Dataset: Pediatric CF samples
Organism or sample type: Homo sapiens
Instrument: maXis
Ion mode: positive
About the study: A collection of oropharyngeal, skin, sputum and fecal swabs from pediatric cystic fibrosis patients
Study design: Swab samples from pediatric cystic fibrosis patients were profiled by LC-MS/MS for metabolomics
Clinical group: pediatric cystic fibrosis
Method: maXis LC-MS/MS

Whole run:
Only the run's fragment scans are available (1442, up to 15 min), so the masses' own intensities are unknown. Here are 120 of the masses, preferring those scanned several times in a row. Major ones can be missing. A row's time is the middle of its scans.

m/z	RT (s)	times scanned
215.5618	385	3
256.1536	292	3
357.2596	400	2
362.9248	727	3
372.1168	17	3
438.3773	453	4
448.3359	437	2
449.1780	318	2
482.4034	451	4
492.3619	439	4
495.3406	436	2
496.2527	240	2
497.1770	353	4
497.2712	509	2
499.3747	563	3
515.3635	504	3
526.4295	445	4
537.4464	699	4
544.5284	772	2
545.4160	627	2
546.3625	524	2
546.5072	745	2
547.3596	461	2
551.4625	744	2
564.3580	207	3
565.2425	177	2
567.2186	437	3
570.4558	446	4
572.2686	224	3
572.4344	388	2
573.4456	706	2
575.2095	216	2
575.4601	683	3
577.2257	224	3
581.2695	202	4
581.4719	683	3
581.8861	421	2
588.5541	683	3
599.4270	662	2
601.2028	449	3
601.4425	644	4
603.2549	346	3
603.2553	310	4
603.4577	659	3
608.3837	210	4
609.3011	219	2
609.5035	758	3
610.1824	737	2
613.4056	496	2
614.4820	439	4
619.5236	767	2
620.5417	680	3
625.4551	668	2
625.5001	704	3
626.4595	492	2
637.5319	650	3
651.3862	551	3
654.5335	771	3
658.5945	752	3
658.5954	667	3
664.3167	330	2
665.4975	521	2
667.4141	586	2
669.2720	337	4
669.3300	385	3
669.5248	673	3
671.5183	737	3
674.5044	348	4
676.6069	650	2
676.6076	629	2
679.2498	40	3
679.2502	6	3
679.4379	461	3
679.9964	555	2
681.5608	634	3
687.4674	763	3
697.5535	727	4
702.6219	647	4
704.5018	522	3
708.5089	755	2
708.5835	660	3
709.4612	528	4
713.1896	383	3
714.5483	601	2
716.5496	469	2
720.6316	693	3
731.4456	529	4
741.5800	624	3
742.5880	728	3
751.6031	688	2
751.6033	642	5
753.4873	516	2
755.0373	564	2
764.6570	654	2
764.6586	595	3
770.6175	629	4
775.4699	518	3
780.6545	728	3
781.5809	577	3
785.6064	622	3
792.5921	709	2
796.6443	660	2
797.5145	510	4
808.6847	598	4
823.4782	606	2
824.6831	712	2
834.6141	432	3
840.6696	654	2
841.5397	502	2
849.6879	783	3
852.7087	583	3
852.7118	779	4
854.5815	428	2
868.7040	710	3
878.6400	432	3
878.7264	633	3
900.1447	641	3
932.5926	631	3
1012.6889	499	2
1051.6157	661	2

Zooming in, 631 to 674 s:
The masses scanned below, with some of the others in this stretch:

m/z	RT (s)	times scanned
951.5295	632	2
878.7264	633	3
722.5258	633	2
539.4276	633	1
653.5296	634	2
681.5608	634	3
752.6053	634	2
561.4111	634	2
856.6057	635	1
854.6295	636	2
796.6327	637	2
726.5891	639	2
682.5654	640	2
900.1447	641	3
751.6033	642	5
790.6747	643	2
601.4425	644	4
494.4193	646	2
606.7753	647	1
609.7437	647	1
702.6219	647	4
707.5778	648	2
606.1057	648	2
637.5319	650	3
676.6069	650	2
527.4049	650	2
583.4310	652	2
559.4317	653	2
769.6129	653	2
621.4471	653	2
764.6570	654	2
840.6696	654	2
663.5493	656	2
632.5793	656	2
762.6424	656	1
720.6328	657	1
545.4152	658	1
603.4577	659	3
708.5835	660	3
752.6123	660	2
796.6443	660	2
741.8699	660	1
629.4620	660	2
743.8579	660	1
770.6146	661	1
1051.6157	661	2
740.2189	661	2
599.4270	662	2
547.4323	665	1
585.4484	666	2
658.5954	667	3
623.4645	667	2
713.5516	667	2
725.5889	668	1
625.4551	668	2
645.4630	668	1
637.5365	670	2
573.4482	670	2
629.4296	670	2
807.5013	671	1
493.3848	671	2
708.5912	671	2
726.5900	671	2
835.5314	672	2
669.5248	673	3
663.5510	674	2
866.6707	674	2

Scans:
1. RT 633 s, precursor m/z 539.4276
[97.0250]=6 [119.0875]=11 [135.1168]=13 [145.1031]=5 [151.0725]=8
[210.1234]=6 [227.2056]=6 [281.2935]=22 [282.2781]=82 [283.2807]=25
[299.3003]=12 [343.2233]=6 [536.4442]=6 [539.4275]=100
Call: Tentative composition C32H59O6+. The call may need more than this one scan. Some main peaks are unassigned, so the spectrum may be mixed.

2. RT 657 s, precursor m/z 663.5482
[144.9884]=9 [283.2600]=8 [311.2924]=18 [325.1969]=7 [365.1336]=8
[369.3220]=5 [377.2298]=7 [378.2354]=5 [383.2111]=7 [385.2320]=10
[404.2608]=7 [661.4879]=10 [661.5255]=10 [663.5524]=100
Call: Not annotated.

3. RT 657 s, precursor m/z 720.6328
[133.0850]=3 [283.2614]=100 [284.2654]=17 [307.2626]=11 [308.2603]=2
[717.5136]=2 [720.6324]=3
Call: Tentatively CCCCCCCCCCCCCCCC(=O)OCCOCCOCCOCCOCCOCCOCCCCCCCCCCCCC or a related isomer (C41H82O8, [M+NH4]+). Confidence 0.65.

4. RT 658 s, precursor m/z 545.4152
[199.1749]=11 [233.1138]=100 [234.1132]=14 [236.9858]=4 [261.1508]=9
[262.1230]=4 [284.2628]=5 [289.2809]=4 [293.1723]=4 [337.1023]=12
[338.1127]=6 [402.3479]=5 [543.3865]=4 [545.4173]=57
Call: C32H58NaO5+; most likely C32H58O5 as [M+Na]+. No structure assigned. A better scan would help confirm this. Confidence 0.79.

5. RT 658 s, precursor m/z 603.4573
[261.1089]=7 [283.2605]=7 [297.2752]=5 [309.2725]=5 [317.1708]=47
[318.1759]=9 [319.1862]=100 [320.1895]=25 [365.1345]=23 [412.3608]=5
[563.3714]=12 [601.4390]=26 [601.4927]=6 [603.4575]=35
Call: Fragment formulas: 319.1862 C17H28NaO4+, 317.1708 C17H26NaO4+. Tentative composition C35H64NaO6+. Confidence 0.60.
Structure candidates for C35H64O6 [M+Na]+, most likely first: Giganin, CCCCCCCCCCCCCCC(O)C(O)CCC=CCCC(O)CCCCCC(O)CC1=CC(C)OC1=O: 0.10; Murisolin, CCCCCCCCCCCCC(O)C1CCC(C(O)CCCCCCCCCCC(O)CC2=CC(C)OC2=O)O1: 0.05; CCCCCCCCCCCCCCC(O)C1CC(O)C(CCCCCCCCCC(O)CC2=CC(C)OC2=O)O1: 0.04; Corossoline, CCCCCCCCCCCCC(O)C1CCC(C(O)CCCCC(O)CCCCCCCC2=CC(C)OC2=O)O1: 0.04; Longifolicin, CCCCCCCCCCCCCCC(O)C1CCC(C(O)CCC(O)CCCCCCCC2=CC(C)OC2=O)O1: 0.03; something else: 0.74

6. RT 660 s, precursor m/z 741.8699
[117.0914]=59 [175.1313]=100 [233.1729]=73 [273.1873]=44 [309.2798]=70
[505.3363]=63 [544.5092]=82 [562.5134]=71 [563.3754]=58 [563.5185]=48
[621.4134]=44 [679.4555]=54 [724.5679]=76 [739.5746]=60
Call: By mass alone: 117.0914 C6H13O2+.

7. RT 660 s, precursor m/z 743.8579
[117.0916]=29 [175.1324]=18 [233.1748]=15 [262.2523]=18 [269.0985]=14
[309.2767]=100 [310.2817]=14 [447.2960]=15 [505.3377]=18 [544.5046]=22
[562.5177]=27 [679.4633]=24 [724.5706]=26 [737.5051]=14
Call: Unknown.

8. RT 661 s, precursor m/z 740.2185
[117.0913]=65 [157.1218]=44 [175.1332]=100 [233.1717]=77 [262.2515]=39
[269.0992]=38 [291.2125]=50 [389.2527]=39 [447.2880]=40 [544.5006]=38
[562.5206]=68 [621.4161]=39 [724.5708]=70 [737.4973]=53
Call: By mass alone: 157.1218 C9H17O2+, 117.0913 C6H13O2+.

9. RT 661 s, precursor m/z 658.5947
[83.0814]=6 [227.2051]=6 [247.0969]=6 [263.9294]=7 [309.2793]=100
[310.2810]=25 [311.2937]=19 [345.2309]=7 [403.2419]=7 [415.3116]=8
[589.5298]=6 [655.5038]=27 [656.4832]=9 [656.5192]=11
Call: Ranked ion formulas (unconfirmed): C39H80NO6+ 0.10.

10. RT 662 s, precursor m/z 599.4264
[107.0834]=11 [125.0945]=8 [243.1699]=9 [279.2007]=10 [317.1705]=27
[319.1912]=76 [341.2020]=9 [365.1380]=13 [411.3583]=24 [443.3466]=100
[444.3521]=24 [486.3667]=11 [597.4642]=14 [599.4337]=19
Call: No confident match or formula.

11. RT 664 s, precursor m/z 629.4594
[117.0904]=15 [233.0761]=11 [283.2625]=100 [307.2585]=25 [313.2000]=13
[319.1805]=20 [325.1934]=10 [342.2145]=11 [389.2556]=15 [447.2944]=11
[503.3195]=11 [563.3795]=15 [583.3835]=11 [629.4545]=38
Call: Unassigned.

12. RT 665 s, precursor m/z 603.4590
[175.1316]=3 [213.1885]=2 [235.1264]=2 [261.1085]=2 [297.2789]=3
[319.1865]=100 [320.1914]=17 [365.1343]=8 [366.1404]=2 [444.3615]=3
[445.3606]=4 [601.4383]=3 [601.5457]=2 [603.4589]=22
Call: Tentative composition C35H64NaO6+. Confidence 0.56.
Structure candidates for C35H64O6 [M+Na]+, most likely first: Longifolicin, CCCCCCCCCCCCCCC(O)C1CCC(C(O)CCC(O)CCCCCCCC2=CC(C)OC2=O)O1: 0.04; Murisolin, CCCCCCCCCCCCC(O)C1CCC(C(O)CCCCCCCCCCC(O)CC2=CC(C)OC2=O)O1: 0.04; Corossoline, CCCCCCCCCCCCC(O)C1CCC(C(O)CCCCC(O)CCCCCCCC2=CC(C)OC2=O)O1: 0.03; something else: 0.89

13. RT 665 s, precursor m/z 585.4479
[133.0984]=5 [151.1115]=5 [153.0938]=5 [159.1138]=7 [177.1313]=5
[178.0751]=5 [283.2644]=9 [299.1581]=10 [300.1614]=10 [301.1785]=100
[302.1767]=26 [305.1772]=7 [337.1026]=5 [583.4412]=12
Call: Tentative composition C37H61O5+. A better scan would help confirm this. Confidence 0.80.

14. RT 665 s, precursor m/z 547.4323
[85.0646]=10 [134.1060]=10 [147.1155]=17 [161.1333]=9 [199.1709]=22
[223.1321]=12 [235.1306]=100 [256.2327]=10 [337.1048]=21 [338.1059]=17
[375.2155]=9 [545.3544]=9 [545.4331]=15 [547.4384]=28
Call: By mass alone: 85.0646 C5H9O+.

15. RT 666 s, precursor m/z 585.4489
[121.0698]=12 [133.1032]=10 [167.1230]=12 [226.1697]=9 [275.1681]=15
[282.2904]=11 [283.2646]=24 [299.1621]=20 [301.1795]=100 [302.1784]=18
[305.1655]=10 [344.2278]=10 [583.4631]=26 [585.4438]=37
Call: Tentative composition C37H61O5+. Confidence 0.82.

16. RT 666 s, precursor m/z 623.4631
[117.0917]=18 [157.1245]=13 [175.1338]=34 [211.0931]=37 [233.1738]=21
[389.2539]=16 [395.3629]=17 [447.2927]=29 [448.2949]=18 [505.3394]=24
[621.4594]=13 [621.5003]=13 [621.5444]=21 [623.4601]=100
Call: Tentative composition C38H64NaO5+. This ion alone may not settle the call.

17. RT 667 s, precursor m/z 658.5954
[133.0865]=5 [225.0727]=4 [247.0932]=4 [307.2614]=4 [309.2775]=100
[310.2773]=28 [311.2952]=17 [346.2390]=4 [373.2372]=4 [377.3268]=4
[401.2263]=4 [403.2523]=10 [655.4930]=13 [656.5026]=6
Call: Ranked ion formulas (unconfirmed): C39H80NO6+ 0.29.

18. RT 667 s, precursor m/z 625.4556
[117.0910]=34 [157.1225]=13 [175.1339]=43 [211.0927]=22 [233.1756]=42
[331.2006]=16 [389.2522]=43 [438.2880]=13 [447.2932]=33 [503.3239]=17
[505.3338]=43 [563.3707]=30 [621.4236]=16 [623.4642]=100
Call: By mass alone: 157.1225 C9H17O2+, 117.0910 C6H13O2+.

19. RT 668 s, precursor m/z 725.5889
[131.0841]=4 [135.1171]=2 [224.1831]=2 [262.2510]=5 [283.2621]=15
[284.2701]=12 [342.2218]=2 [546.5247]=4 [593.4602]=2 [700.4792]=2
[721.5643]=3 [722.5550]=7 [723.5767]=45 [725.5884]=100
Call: Tentative composition C41H82NaO8+. This ion alone may not settle the call.

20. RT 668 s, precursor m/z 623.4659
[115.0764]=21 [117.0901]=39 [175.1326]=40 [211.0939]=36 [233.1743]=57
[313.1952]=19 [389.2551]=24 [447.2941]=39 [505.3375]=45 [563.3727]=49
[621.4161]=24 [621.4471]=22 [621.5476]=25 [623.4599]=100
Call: Unknown.

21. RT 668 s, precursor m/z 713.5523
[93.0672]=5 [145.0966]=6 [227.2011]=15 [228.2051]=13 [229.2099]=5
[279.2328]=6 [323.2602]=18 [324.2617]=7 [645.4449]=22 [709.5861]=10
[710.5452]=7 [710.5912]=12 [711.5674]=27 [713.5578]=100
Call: By mass alone: 145.0966 C6H13N2O2+.

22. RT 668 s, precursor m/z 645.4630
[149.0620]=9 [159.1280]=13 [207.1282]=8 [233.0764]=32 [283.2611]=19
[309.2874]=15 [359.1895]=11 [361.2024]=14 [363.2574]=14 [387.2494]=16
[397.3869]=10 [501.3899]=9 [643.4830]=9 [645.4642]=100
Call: No confident match or formula.

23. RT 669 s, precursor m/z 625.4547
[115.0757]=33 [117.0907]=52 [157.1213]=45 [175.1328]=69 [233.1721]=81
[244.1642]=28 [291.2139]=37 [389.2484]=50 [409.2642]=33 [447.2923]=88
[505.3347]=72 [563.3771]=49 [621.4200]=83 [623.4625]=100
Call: By mass alone: 117.0907 C6H13O2+, 115.0757 C6H11O2+.

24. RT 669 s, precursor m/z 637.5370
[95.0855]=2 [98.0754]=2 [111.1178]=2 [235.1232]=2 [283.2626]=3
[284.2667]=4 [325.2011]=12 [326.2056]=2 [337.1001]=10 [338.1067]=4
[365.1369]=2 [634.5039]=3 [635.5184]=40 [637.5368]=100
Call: Tentative composition C39H73O6+. A better scan would help confirm this.

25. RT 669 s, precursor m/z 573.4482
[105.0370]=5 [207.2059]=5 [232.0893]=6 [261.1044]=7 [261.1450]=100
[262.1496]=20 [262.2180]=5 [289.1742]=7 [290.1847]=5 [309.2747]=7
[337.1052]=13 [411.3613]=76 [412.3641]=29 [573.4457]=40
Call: Tentative composition C36H61O5+. A better scan would help confirm this. Some main peaks are unassigned, so the spectrum may be mixed.

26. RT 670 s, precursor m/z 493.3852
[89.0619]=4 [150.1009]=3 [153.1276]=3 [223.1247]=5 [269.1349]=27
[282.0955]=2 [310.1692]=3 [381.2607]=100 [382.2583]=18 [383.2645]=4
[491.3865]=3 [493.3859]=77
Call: C28H54NaO5+; most likely C28H54O5 as [M+Na]+. No structure assigned. Confidence 0.83.
Structure candidates for C28H54O5 [M+Na]+, most likely first: 2-ethylhexyl 6-[6-(2-ethylhexoxy)-6-oxohexoxy]hexanoate, CCCCC(CC)COC(=O)CCCCCOCCCCCC(=O)OCC(CC)CCCC: 0.21; CCCCC(CC)COC(=O)CC(OCC(CC)CCCC)C(=O)OCC(CC)CCCC (in silico): 0.03; something else: 0.76

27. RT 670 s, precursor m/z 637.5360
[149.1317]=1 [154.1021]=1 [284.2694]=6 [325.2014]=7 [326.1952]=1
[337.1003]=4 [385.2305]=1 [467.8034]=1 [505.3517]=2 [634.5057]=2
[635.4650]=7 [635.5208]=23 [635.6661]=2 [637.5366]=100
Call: Tentative composition C39H73O6+. A better scan would help confirm this.

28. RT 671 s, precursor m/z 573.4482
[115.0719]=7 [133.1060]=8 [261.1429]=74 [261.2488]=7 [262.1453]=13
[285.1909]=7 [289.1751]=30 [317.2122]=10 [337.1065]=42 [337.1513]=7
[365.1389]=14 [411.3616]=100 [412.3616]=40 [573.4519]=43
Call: Ion formula C36H61O5+; adduct and structure open. A better scan would help confirm this. Some main peaks are unassigned, so the spectrum may be mixed.

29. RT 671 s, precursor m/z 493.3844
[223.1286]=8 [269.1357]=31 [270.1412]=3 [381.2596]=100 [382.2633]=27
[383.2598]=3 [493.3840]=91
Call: Fragments: 381.2596 C20H38NaO5+, 269.1357 C12H22NaO5+, 223.1286 C11H20NaO3+. C28H54NaO5+; most likely C28H54O5 as [M+Na]+. No structure assigned. Confidence 0.84.
Structure candidates for C28H54O5 [M+Na]+, most likely first: 2-ethylhexyl 6-[6-(2-ethylhexoxy)-6-oxohexoxy]hexanoate, CCCCC(CC)COC(=O)CCCCCOCCCCCC(=O)OCC(CC)CCCC: 0.21; CCCCC(CC)COC(=O)CC(OCC(CC)CCCC)C(=O)OCC(CC)CCCC (in silico): 0.03; something else: 0.76

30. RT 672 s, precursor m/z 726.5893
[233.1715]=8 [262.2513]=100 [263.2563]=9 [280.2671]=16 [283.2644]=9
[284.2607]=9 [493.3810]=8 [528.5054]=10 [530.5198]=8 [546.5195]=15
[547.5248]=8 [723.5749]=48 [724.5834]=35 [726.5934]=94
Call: Ion formula C42H80NO8+; adduct and structure open. A better scan would help confirm this.

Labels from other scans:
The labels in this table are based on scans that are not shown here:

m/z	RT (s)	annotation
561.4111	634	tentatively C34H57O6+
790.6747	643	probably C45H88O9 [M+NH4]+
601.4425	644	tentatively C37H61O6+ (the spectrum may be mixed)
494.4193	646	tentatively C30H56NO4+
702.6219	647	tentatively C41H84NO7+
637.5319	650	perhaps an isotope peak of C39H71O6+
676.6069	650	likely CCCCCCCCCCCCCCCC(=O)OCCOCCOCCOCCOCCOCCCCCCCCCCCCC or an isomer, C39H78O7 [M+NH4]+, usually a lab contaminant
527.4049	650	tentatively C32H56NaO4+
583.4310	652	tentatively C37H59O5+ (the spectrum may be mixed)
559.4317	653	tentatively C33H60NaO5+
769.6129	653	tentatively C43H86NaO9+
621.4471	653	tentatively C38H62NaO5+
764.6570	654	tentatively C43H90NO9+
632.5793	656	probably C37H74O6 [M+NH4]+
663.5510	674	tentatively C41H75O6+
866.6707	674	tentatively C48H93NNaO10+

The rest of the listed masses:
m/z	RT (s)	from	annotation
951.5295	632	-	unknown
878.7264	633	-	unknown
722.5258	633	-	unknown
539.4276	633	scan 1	tentatively C32H59O6+ (the spectrum may be mixed)
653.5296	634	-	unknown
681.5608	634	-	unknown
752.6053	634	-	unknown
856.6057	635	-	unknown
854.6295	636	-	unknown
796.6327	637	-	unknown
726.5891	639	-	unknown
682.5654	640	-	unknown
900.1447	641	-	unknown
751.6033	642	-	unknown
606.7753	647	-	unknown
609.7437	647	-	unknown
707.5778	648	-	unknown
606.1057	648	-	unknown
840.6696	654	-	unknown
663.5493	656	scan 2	unknown
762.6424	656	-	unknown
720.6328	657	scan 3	tentatively CCCCCCCCCCCCCCCC(=O)OCCOCCOCCOCCOCCOCCOCCCCCCCCCCCCC or an isomer, C41H82O8 [M+NH4]+, usually a lab contaminant
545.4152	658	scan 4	probably C32H58O5 [M+Na]+
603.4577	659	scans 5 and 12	tentatively C35H64NaO6+
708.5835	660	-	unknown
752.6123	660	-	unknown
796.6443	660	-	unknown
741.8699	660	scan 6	unknown
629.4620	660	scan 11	unknown
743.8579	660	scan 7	unknown
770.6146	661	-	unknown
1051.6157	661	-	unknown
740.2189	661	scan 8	unknown
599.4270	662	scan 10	unknown
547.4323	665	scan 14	unknown
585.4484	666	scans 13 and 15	tentatively C37H61O5+
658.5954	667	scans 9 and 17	unknown
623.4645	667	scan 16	tentatively C38H64NaO5+
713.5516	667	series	likely a PEG-type polymer or detergent, in a series with steps of C2H4O
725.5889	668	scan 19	tentatively C41H82NaO8+
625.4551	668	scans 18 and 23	unknown
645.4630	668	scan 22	unknown
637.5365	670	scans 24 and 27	tentatively C39H73O6+
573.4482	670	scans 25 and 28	tentatively C36H61O5+ (the spectrum may be mixed)
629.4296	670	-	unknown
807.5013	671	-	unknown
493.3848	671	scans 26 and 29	probably C28H54O5 [M+Na]+
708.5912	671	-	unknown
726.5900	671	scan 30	probably C42H80NO8+
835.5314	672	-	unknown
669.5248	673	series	likely a PEG-type polymer or detergent, in a series with steps of C2H4O